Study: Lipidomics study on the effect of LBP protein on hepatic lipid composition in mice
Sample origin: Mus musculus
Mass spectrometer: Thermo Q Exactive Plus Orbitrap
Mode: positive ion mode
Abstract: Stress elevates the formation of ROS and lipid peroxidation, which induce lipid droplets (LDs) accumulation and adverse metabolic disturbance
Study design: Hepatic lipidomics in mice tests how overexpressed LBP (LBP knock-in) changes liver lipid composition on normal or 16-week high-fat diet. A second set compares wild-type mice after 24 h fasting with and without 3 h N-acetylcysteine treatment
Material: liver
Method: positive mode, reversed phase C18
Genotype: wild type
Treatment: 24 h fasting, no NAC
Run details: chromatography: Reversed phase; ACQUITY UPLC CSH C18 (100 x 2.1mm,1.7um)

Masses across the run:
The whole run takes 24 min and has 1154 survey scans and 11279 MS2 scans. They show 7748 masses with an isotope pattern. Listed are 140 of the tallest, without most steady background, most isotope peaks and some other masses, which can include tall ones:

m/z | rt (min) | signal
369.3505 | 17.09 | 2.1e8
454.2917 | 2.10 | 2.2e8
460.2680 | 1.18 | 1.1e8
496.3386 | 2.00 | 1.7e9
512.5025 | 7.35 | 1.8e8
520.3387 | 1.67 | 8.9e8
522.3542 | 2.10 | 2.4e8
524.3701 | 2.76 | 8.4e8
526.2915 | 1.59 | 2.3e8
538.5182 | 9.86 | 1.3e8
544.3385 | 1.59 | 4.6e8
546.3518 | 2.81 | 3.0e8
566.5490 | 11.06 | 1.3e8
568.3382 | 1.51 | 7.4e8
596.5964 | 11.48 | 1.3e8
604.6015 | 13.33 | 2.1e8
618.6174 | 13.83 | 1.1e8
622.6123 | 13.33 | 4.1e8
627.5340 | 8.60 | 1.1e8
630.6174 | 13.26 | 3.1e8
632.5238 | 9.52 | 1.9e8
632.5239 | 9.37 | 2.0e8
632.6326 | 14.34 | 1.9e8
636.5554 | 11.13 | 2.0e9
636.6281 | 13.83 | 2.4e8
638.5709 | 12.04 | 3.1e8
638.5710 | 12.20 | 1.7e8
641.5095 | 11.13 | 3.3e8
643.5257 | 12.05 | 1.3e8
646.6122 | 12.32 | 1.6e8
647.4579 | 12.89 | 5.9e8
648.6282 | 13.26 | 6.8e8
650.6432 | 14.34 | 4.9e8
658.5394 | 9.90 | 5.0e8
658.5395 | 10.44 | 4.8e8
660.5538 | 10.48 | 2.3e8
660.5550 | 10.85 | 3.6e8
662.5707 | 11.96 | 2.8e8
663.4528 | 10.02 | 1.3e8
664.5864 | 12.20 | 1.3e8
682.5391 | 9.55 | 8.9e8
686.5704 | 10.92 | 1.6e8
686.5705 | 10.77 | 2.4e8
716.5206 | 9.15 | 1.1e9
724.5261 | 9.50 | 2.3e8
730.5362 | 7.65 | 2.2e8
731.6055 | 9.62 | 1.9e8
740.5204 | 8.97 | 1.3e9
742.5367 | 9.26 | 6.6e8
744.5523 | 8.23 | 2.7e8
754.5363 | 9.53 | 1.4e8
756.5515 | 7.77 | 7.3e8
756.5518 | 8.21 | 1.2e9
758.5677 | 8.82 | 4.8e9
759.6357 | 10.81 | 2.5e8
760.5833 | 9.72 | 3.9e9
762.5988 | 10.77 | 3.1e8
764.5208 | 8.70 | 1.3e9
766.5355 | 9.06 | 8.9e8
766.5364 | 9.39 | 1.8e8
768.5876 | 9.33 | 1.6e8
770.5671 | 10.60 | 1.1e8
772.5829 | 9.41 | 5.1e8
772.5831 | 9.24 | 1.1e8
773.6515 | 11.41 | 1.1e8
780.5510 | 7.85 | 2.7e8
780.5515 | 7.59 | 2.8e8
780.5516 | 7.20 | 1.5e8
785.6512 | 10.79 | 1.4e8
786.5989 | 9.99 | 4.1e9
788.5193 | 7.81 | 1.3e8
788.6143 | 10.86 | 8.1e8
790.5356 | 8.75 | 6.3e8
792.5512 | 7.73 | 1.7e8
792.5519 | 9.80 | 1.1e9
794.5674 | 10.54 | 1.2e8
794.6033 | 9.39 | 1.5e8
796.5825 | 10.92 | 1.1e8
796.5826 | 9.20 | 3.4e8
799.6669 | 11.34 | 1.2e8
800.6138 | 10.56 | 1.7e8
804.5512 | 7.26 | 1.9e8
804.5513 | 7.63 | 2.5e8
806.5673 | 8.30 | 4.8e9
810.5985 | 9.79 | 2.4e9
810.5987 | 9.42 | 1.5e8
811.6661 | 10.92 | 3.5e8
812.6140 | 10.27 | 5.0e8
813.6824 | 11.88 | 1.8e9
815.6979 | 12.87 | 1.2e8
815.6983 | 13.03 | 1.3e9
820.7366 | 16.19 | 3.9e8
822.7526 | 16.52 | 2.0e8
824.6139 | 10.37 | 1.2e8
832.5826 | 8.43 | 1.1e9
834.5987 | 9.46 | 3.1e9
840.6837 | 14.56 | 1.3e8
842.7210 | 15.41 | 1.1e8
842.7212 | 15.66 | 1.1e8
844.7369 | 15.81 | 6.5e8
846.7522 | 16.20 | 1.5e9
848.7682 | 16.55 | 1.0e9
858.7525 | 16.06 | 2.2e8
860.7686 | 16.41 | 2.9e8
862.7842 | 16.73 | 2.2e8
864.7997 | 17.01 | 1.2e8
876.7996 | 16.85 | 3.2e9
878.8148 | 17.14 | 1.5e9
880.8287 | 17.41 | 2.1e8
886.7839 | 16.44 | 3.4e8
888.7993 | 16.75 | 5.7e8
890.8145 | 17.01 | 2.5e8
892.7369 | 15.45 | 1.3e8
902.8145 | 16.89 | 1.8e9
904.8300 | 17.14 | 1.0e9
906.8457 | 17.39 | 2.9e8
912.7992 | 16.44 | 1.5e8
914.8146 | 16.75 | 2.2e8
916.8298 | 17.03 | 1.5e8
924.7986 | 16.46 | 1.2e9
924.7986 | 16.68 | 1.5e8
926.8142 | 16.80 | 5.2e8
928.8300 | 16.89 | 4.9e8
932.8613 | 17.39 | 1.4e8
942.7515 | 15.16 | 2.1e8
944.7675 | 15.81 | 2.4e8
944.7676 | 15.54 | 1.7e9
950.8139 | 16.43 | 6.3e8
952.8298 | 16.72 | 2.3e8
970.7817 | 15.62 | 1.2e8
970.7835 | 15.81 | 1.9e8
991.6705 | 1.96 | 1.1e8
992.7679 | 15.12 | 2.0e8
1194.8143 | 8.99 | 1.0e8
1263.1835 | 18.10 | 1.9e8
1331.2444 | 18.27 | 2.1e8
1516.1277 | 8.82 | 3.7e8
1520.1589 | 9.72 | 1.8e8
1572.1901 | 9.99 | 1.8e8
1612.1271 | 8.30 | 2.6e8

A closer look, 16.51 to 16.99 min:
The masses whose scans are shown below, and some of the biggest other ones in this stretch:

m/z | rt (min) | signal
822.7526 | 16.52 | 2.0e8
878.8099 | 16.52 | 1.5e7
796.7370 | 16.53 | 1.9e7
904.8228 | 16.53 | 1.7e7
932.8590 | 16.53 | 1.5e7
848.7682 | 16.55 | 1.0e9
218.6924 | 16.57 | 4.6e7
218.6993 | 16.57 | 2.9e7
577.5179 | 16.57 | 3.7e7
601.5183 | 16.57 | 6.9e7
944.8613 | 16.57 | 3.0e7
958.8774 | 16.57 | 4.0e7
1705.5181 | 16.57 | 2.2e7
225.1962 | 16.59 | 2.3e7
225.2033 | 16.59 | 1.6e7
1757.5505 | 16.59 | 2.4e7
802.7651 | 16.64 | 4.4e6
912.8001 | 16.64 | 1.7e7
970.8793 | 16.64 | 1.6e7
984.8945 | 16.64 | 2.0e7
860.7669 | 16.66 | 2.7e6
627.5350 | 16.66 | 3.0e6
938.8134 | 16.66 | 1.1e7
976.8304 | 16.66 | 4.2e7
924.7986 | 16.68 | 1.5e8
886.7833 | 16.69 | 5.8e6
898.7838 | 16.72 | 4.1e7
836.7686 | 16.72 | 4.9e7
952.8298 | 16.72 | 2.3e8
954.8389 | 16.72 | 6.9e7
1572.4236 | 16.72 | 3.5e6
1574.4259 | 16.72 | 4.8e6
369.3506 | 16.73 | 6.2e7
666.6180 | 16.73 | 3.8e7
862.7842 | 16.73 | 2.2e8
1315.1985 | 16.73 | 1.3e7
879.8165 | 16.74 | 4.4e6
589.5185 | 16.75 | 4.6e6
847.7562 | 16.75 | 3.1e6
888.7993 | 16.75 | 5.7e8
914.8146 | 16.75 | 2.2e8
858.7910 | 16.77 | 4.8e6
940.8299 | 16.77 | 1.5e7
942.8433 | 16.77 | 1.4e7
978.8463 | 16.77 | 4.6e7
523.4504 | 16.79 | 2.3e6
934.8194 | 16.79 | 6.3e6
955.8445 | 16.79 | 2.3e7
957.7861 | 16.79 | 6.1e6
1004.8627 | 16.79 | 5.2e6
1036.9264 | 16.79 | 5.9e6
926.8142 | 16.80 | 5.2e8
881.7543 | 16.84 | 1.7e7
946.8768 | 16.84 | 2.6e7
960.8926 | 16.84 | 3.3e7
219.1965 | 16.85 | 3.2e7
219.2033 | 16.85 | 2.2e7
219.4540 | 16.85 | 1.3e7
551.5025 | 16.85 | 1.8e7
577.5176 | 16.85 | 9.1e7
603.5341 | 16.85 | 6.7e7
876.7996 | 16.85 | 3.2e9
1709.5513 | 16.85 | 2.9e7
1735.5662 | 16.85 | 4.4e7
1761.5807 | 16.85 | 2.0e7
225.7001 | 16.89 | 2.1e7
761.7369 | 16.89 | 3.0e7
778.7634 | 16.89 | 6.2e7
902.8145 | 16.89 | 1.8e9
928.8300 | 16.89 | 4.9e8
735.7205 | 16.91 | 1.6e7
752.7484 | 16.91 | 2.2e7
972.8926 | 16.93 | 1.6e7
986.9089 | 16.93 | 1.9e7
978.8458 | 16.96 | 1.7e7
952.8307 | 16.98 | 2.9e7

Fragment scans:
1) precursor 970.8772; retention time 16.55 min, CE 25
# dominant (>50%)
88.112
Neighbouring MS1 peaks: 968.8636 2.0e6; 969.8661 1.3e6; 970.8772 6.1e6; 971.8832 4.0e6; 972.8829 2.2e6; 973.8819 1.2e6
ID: The ion is C62H116NO6+.

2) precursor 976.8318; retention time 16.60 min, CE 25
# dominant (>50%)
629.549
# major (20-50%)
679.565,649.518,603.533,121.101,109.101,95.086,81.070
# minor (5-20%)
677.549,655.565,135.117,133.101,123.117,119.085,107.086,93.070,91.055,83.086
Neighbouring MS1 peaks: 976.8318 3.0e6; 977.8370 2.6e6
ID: Lipid: TG 60:8 (C63H106O6, [M+NH4]+).
Assigned peaks: 679.565 C45H75O4+ | 677.549 C45H73O4+ | 655.565 C43H75O4+ | 649.518 C43H69O4+ | 629.549 C41H73O4+ | 603.533 C39H71O4+ | 135.117 C10H15+ | 133.101 C10H13+ | 123.117 C9H15+ | 121.101 C9H13+ | 119.085 C9H11+ | 109.101 C8H13+ | 107.086 C8H11+ | 95.086 C7H11+ | 93.070 C7H9+ | 91.055 C7H7+ | 83.086 C6H11+ | 81.070 C6H9+

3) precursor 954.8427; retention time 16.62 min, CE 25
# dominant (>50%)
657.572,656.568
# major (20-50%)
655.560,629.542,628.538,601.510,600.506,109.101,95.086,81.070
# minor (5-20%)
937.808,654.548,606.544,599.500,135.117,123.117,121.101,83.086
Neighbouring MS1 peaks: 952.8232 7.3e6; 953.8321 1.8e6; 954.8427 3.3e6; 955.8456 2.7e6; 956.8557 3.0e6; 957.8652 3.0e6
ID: Ion formula probably C61H112NO6+. Class: Glycerolipids.
Assigned peaks: 657.572 C42H75NO4+• | 654.548 C42H72NO4+ | 629.542 C40H71NO4+• | 606.544 C38H72NO4+ | 601.510 C38H67NO4+• | 135.117 C10H15+ | 123.117 C9H15+ | 121.101 C9H13+ | 109.101 C8H13+ | 95.086 C7H11+ | 83.086 C6H11+ | 81.070 C6H9+

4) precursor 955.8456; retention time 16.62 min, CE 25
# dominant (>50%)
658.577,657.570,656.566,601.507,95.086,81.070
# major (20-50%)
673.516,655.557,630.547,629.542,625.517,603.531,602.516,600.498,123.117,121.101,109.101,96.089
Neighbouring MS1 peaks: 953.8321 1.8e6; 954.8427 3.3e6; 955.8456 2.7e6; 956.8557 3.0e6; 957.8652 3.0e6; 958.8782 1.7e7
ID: Ion formula probably C61H112NO6+. Class: Glycerolipids. What was isolated is the M+1 isotope of that ion.

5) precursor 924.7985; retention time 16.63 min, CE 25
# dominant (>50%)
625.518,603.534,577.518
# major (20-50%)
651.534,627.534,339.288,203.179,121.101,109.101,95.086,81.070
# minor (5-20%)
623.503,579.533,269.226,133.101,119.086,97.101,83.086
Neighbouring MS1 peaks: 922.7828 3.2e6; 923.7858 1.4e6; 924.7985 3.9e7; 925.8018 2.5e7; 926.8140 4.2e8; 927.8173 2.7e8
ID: Level 3: TG 56:6 | C59H102O6 | [M+NH4]+.
Assigned peaks: 651.534 C43H71O4+ | 627.534 C41H71O4+ | 625.518 C41H69O4+ | 623.503 C41H67O4+ | 603.534 C39H71O4+ | 579.533 C37H71O4+ | 577.518 C37H69O4+ | 339.288 C21H39O3+ | 269.226 C20H29+ | 203.179 C15H23+ | 133.101 C10H13+ | 121.101 C9H13+ | 119.086 C9H11+ | 109.101 C8H13+ | 97.101 C7H13+ | 95.086 C7H11+ | 83.086 C6H11+ | 81.070 C6H9+

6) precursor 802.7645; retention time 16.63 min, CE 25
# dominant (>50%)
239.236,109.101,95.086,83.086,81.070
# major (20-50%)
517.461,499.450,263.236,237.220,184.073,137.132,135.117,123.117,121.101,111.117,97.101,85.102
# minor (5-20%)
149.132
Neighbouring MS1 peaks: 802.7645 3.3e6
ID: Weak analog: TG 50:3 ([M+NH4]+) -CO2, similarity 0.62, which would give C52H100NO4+. By mass alone: 149.132 C11H17+, 137.132 C10H17+, 135.117 C10H15+, 123.117 C9H15+, 121.101 C9H13+, 111.117 C8H15+, 109.101 C8H13+, 97.101 C7H13+, 95.086 C7H11+, 85.102 C6H13+, 83.086 C6H11+, 81.070 C6H9+.

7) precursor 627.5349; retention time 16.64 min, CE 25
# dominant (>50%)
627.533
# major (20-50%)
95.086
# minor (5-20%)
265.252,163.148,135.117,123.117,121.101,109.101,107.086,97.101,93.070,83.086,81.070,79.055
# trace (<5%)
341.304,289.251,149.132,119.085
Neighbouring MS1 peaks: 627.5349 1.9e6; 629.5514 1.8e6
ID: Likely formula C41H72O5 ([M+H-H2O]+, ion C41H71O4+).
Assigned peaks: 627.533 C41H71O4+ (precursor) | 341.304 C21H41O3+ | 265.252 C18H33O+ | 163.148 C12H19+ | 149.132 C11H17+ | 135.117 C10H15+ | 123.117 C9H15+ | 121.101 C9H13+ | 119.085 C9H11+ | 109.101 C8H13+ | 107.086 C8H11+ | 97.101 C7H13+ | 95.086 C7H11+ | 93.070 C7H9+ | 83.086 C6H11+ | 81.070 C6H9+ | 79.055 C6H7+

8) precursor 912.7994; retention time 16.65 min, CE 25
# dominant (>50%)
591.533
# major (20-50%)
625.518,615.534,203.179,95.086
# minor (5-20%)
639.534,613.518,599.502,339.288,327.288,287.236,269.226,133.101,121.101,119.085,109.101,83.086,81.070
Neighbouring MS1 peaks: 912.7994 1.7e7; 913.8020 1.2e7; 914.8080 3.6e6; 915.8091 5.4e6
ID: Lipid: TG 55:5 (C58H102O6, [M+NH4]+).
Assigned peaks: 639.534 C42H71O4+ | 625.518 C41H69O4+ | 615.534 C40H71O4+ | 613.518 C40H69O4+ | 599.502 C39H67O4+ | 591.533 C38H71O4+ | 339.288 C21H39O3+ | 327.288 C20H39O3+ | 269.226 C20H29+ | 203.179 C15H23+ | 133.101 C10H13+ | 121.101 C9H13+ | 119.085 C9H11+ | 109.101 C8H13+ | 95.086 C7H11+ | 83.086 C6H11+ | 81.070 C6H9+

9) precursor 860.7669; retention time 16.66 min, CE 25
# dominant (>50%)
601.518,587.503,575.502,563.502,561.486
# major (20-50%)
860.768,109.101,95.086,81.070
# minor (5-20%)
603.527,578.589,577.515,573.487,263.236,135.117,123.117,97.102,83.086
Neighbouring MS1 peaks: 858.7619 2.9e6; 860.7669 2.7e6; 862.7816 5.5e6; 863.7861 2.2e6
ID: [M+NH4]+ of TG 51:3, C54H98O6 (rule-based lipid annotation).
Assigned peaks: 860.768 C54H102NO6+ (precursor) | 601.518 C39H69O4+ | 587.503 C38H67O4+ | 578.589 C38H76NO2+ | 575.502 C37H67O4+ | 573.487 C37H65O4+ | 563.502 C36H67O4+ | 561.486 C36H65O4+ | 135.117 C10H15+ | 123.117 C9H15+ | 109.101 C8H13+ | 97.102 C7H13+ | 95.086 C7H11+ | 83.086 C6H11+ | 81.070 C6H9+

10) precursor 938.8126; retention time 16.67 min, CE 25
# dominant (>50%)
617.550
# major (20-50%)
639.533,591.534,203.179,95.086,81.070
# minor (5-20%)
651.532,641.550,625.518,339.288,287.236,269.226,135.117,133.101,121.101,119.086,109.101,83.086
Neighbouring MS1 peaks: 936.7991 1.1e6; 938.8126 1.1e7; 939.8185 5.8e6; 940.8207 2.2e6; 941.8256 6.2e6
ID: Lipid: TG 57:6 (C60H104O6, [M+NH4]+).
Assigned peaks: 641.550 C42H73O4+ | 639.533 C42H71O4+ | 625.518 C41H69O4+ | 617.550 C40H73O4+ | 591.534 C38H71O4+ | 339.288 C21H39O3+ | 287.236 C20H31O+ | 269.226 C20H29+ | 203.179 C15H23+ | 135.117 C10H15+ | 133.101 C10H13+ | 121.101 C9H13+ | 119.086 C9H11+ | 109.101 C8H13+ | 95.086 C7H11+ | 83.086 C6H11+ | 81.070 C6H9+

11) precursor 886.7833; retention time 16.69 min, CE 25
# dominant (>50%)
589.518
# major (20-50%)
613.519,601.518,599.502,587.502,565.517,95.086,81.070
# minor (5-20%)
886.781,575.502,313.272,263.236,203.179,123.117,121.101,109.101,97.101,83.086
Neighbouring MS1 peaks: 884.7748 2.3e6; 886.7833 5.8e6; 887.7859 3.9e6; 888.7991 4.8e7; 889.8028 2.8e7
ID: Level 3: TG 53:4 | C56H100O6 | [M+NH4]+.
Assigned peaks: 886.781 C56H104NO6+ (precursor) | 613.519 C40H69O4+ | 601.518 C39H69O4+ | 599.502 C39H67O4+ | 589.518 C38H69O4+ | 587.502 C38H67O4+ | 575.502 C37H67O4+ | 565.517 C36H69O4+ | 203.179 C15H23+ | 123.117 C9H15+ | 121.101 C9H13+ | 109.101 C8H13+ | 97.101 C7H13+ | 95.086 C7H11+ | 83.086 C6H11+ | 81.070 C6H9+

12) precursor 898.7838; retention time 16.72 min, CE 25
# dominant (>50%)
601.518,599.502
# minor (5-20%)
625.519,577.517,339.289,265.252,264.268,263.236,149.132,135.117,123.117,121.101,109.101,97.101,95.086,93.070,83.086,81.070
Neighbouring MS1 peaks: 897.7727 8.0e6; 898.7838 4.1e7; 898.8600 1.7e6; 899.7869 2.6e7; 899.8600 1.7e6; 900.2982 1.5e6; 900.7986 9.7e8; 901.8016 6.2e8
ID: Lipid: TG 54:5 (C57H100O6, [M+NH4]+). Only the total of carbons and double bonds is known.
Assigned peaks: 625.519 C41H69O4+ | 601.518 C39H69O4+ | 599.502 C39H67O4+ | 577.517 C37H69O4+ | 339.289 C21H39O3+ | 264.268 C18H34N+ | 149.132 C11H17+ | 135.117 C10H15+ | 123.117 C9H15+ | 121.101 C9H13+ | 109.101 C8H13+ | 97.101 C7H13+ | 95.086 C7H11+ | 93.070 C7H9+ | 83.086 C6H11+ | 81.070 C6H9+

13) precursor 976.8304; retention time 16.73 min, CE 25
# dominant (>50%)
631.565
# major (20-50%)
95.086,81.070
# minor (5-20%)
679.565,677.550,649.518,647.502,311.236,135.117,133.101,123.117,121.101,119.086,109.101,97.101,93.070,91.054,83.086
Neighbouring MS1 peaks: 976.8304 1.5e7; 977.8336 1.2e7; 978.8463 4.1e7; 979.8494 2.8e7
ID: Lipid: TG 60:8 (C63H106O6, [M+NH4]+).
Assigned peaks: 679.565 C45H75O4+ | 677.550 C45H73O4+ | 649.518 C43H69O4+ | 647.502 C43H67O4+ | 631.565 C41H75O4+ | 135.117 C10H15+ | 133.101 C10H13+ | 123.117 C9H15+ | 121.101 C9H13+ | 119.086 C9H11+ | 109.101 C8H13+ | 97.101 C7H13+ | 95.086 C7H11+ | 93.070 C7H9+ | 91.054 C7H7+ | 83.086 C6H11+ | 81.070 C6H9+

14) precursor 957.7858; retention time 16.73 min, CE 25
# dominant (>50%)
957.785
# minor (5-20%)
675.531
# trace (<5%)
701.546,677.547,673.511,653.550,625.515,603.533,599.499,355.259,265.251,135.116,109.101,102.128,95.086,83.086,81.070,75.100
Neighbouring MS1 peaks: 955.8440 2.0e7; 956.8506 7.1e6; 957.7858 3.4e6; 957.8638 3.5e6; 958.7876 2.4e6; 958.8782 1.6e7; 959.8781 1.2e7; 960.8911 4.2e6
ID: Likely formula C61H106O6 ([M+Na]+, ion C61H106NaO6+).
Assigned peaks: 957.785 C61H106NaO6+ (precursor) | 701.546 C45H74NaO4+ | 677.547 C43H74NaO4+ | 675.531 C43H72NaO4+ | 625.515 C39H70NaO4+ | 265.251 C16H34NaO+ | 135.116 C10H15+ | 109.101 C8H13+ | 95.086 C7H11+ | 83.086 C6H11+ | 81.070 C6H9+

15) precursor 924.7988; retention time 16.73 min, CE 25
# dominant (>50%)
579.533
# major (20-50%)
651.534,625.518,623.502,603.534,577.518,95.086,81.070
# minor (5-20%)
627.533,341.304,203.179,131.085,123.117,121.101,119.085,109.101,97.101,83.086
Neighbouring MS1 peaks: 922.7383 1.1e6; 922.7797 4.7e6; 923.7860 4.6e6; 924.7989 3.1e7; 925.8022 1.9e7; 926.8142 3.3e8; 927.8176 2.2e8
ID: [M+NH4]+ of TG 56:6, C59H102O6 (rule-based lipid annotation).
Assigned peaks: 651.534 C43H71O4+ | 627.533 C41H71O4+ | 625.518 C41H69O4+ | 623.502 C41H67O4+ | 603.534 C39H71O4+ | 579.533 C37H71O4+ | 577.518 C37H69O4+ | 341.304 C21H41O3+ | 203.179 C15H23+ | 131.085 C10H11+ | 123.117 C9H15+ | 121.101 C9H13+ | 119.085 C9H11+ | 109.101 C8H13+ | 97.101 C7H13+ | 95.086 C7H11+ | 83.086 C6H11+ | 81.070 C6H9+

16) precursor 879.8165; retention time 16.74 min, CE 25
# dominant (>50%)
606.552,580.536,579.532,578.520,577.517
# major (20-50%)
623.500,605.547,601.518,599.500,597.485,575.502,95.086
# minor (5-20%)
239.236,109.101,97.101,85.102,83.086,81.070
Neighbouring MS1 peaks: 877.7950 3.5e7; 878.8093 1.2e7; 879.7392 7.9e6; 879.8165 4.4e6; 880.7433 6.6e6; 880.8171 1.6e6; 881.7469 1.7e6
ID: The ion is C55H108NO6+. What was isolated is the M+1 isotope of that ion. The spectrum may be mixed.

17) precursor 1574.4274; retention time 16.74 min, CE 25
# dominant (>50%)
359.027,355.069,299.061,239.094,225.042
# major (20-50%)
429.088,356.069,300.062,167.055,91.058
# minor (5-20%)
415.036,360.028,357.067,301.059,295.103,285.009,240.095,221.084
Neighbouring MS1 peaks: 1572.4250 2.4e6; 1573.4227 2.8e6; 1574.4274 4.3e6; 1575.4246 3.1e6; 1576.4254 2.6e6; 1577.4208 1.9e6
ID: Likely siloxane background ion.

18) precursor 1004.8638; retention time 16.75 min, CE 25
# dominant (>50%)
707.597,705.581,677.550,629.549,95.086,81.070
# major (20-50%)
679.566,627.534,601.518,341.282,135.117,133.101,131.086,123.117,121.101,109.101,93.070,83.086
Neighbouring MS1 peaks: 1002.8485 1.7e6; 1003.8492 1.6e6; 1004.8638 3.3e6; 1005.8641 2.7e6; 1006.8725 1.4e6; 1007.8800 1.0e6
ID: Lipid: TG 62:8 (C65H110O6, [M+NH4]+). Sum composition; the individual chains are not resolved.
Assigned peaks: 707.597 C47H79O4+ | 705.581 C47H77O4+ | 679.566 C45H75O4+ | 677.550 C45H73O4+ | 629.549 C41H73O4+ | 627.534 C41H71O4+ | 601.518 C39H69O4+ | 135.117 C10H15+ | 133.101 C10H13+ | 131.086 C10H11+ | 123.117 C9H15+ | 121.101 C9H13+ | 109.101 C8H13+ | 95.086 C7H11+ | 93.070 C7H9+ | 83.086 C6H11+ | 81.070 C6H9+

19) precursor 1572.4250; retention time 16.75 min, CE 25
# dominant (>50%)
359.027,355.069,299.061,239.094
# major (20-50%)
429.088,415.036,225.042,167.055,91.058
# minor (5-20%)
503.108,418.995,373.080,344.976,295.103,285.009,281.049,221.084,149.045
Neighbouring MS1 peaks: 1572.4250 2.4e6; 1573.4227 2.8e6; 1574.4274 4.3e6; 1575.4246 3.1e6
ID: Likely siloxane background ion.

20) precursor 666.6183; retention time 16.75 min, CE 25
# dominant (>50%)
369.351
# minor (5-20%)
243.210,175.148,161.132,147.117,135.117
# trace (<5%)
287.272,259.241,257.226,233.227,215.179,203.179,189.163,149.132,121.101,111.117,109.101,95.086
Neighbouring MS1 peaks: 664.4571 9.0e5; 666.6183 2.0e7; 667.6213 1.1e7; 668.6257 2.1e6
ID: [M+NH4]+ of CE 18:2, C45H76O2 (rule-based lipid annotation).
Assigned peaks: 369.351 C27H45+ | 259.241 C19H31+ | 243.210 C18H27+ | 233.227 C17H29+ | 189.163 C14H21+ | 175.148 C13H19+ | 161.132 C12H17+ | 147.117 C11H15+ | 135.117 C10H15+ | 109.101 C8H13+ | 95.086 C7H11+

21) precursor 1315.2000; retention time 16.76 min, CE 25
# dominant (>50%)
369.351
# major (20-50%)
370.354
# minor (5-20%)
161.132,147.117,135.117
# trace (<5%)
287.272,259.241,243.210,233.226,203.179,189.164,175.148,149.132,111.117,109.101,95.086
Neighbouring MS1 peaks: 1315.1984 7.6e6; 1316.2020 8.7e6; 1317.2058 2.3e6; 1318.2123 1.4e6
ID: Elutes with scan 20, and the two masses fit one molecule, C45H76O2, as [M+NH4]+ there and [2M+NH4]+ here. [2M+NH4]+ of CE 18:2, C45H76O2. This ion alone may not settle the call.
Assigned peaks: 369.351 C27H45+ | 243.210 C18H27+ | 175.148 C13H19+ | 161.132 C12H17+ | 147.117 C11H15+ | 135.117 C10H15+

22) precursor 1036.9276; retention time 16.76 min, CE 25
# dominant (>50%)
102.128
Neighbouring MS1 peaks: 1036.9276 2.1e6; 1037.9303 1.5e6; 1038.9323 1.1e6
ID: Ion formula probably C67H122NO6+. A better scan would help confirm this.

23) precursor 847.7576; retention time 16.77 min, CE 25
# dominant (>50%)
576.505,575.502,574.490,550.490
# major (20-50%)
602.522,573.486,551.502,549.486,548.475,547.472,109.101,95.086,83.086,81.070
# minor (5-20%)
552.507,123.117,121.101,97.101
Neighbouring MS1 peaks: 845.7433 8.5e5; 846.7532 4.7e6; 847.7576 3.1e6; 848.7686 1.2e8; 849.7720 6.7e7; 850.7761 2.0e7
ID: The ion is C53H100NO6+. What was isolated is the M+1 isotope of that ion.

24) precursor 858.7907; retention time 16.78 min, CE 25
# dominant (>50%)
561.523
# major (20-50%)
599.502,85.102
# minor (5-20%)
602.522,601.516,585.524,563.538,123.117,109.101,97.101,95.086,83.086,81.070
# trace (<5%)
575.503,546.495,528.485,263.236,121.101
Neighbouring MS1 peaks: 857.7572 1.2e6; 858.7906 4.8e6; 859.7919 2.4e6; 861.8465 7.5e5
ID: Ion formula probably C55H104NO5+.
Assigned peaks: 585.524 C39H69O3+ | 575.503 C37H67O4+ | 561.523 C37H69O3+ | 123.117 C9H15+ | 121.101 C9H13+ | 109.101 C8H13+ | 97.101 C7H13+ | 95.086 C7H11+ | 85.102 C6H13+ | 83.086 C6H11+ | 81.070 C6H9+

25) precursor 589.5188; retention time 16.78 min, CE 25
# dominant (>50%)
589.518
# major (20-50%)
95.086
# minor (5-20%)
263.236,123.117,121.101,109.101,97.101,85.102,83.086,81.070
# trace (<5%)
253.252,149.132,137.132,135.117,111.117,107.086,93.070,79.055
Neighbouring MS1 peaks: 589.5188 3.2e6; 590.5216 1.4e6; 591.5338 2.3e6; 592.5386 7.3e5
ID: The ion is C38H69O4+.
Assigned peaks: 589.518 C38H69O4+ (precursor) | 263.236 C18H31O+ | 253.252 C17H33O+ | 149.132 C11H17+ | 137.132 C10H17+ | 135.117 C10H15+ | 123.117 C9H15+ | 121.101 C9H13+ | 111.117 C8H15+ | 109.101 C8H13+ | 107.086 C8H11+ | 97.101 C7H13+ | 95.086 C7H11+ | 93.070 C7H9+ | 85.102 C6H13+ | 83.086 C6H11+ | 81.070 C6H9+ | 79.055 C6H7+

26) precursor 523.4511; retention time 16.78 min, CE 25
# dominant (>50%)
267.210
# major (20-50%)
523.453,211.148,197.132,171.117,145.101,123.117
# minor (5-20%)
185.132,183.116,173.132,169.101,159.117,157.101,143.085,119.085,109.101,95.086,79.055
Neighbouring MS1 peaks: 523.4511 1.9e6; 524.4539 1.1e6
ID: The ion is C36H59O2+.
Assigned peaks: 523.453 C36H59O2+ (precursor) | 267.210 C20H27+ | 211.148 C16H19+ | 197.132 C15H17+ | 185.132 C14H17+ | 183.116 C14H15+ | 173.132 C13H17+ | 171.117 C13H15+ | 169.101 C13H13+ | 159.117 C12H15+ | 157.101 C12H13+ | 145.101 C11H13+ | 143.085 C11H11+ | 123.117 C9H15+ | 119.085 C9H11+ | 109.101 C8H13+ | 95.086 C7H11+ | 79.055 C6H7+
Chance of each structure: 7% CCCCCCCCCCCCCCCC(=O)OCC=C(C)C=CC=C(C)C#CC1=C(C)CCCC1(C)C as [M+H]+ (in silico) | 3% CCCCCCCCCCCCCCCC(=O)OCC=C(C)C(O)C#CC(C)=CCC1=C(C)CCCC1(C)C as [M+H-H2O]+ | 90% something else

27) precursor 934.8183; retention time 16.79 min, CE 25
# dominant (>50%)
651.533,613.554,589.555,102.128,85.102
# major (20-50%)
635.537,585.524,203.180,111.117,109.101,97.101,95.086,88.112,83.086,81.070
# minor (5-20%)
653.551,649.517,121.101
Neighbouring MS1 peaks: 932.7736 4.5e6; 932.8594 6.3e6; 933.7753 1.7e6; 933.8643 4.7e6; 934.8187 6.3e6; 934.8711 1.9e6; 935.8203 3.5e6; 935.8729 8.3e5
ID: The ion is C61H108NO5+. Class: Glycerolipids.
Assigned peaks: 653.551 C43H73O4+ | 651.533 C43H71O4+ | 613.554 C41H73O3+ | 589.555 C39H73O3+ | 585.524 C39H69O3+ | 203.180 C15H23+ | 121.101 C9H13+ | 111.117 C8H15+ | 109.101 C8H13+ | 97.101 C7H13+ | 95.086 C7H11+ | 85.102 C6H13+ | 83.086 C6H11+ | 81.070 C6H9+

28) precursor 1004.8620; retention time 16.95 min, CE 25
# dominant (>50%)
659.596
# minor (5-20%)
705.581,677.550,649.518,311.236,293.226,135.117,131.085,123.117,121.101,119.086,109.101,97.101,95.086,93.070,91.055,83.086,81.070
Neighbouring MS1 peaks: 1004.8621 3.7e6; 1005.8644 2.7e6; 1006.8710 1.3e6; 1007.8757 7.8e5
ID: Likely formula C65H110O6 ([M+NH4]+, ion C65H114NO6+). Class: Glycerolipids.
Assigned peaks: 705.581 C47H77O4+ | 677.550 C45H73O4+ | 659.596 C43H79O4+ | 649.518 C43H69O4+ | 293.226 C22H29+ | 135.117 C10H15+ | 131.085 C10H11+ | 123.117 C9H15+ | 121.101 C9H13+ | 119.086 C9H11+ | 109.101 C8H13+ | 97.101 C7H13+ | 95.086 C7H11+ | 93.070 C7H9+ | 91.055 C7H7+ | 83.086 C6H11+ | 81.070 C6H9+

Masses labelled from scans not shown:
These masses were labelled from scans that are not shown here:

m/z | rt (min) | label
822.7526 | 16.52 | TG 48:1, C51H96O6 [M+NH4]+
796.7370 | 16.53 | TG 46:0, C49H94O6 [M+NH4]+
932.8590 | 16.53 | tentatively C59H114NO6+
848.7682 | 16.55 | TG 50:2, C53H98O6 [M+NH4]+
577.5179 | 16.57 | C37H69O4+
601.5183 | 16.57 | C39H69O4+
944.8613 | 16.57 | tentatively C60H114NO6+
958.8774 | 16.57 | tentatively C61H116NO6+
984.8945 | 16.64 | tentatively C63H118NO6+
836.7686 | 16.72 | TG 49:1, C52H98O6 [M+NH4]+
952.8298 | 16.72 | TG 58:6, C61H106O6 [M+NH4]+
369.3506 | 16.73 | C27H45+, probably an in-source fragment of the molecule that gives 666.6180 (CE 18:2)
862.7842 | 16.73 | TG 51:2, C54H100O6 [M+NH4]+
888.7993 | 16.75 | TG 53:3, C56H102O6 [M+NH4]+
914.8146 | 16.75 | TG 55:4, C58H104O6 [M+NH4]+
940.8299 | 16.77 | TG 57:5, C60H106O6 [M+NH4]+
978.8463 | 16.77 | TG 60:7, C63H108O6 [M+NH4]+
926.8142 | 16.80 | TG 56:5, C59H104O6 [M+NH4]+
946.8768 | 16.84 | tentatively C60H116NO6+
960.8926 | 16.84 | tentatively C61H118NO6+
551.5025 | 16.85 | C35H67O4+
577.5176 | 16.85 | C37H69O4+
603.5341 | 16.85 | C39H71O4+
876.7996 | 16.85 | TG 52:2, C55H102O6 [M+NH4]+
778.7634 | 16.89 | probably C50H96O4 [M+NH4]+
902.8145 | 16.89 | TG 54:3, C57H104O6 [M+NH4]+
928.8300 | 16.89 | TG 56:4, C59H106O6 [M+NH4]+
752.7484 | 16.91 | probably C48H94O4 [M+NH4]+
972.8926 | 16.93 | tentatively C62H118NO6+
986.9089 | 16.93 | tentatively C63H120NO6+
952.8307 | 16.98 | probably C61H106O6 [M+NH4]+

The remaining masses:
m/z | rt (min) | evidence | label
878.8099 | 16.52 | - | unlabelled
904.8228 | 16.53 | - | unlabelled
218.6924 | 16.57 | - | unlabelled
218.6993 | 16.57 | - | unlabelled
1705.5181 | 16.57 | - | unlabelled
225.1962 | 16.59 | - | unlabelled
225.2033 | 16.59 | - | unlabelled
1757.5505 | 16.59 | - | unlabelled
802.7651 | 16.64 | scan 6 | unlabelled
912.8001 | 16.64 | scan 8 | TG 55:5, C58H102O6 [M+NH4]+
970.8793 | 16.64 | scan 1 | C62H116NO6+
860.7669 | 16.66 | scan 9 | TG 51:3, C54H98O6 [M+NH4]+
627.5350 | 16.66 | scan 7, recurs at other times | probably C41H72O5 [M+H-H2O]+ (perhaps background, or a peak's tail)
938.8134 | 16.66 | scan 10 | TG 57:6, C60H104O6 [M+NH4]+
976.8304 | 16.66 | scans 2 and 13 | TG 60:8, C63H106O6 [M+NH4]+
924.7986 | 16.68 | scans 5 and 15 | TG 56:6, C59H102O6 [M+NH4]+
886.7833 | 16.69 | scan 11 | TG 53:4, C56H100O6 [M+NH4]+
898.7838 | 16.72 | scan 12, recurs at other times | TG 54:5, C57H100O6 [M+NH4]+ (perhaps background, or a peak's tail)
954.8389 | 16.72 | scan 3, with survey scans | probably an isotope peak of 952.8298, and not the ion that its scan alone suggests
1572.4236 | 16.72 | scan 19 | probably a siloxane background ion
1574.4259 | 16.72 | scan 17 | probably a siloxane background ion
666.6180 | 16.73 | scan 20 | CE 18:2, C45H76O2 [M+NH4]+
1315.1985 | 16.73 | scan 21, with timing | probably [2M+NH4]+ of the molecule that gives 666.6180 (CE 18:2)
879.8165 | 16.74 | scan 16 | perhaps an isotope peak of C55H108NO6+
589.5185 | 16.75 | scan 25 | C38H69O4+
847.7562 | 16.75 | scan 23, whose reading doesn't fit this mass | unlabelled
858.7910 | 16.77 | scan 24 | tentatively C55H104NO5+
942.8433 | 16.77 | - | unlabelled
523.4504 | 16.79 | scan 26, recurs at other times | C36H59O2+ (perhaps background, or a peak's tail)
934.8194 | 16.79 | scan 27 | C61H108NO5+
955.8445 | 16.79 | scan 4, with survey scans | probably an isotope peak of 952.8298
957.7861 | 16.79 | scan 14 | probably C61H106O6 [M+Na]+
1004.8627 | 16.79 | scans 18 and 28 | TG 62:8, C65H110O6 [M+NH4]+
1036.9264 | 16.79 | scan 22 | tentatively C67H122NO6+
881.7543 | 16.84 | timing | probably [M+Na]+ of the molecule that gives 876.7996 (TG 52:2)
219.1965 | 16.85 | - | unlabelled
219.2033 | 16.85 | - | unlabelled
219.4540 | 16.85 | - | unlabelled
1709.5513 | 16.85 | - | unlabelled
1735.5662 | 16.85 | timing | probably [2M+NH4]+ of the molecule that gives 876.7996 (TG 52:2)
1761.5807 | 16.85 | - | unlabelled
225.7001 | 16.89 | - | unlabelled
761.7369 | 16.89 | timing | probably [M+H]+ of the molecule that gives 778.7634 (C50H96O4)
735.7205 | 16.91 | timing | probably [M+H]+ of the molecule that gives 752.7484 (C48H94O4)
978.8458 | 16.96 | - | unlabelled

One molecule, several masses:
- At 16.73 min, 3 masses probably come from one molecule, CE 18:2 (C45H76O2): 666.6180 [M+NH4]+, 1315.1985 [2M+NH4]+ and 369.3506 fragment.
- At 16.85 min, 3 masses probably come from one molecule, TG 52:2 (C55H102O6): 876.7996 [M+NH4]+, 881.7543 [M+Na]+ and 1735.5662 [2M+NH4]+.
- At 16.89 min, 2 masses probably come from one molecule, C50H96O4: 778.7634 [M+NH4]+ and 761.7369 [M+H]+.
- At 16.91 min, 2 masses probably come from one molecule, C48H94O4: 752.7484 [M+NH4]+ and 735.7205 [M+H]+.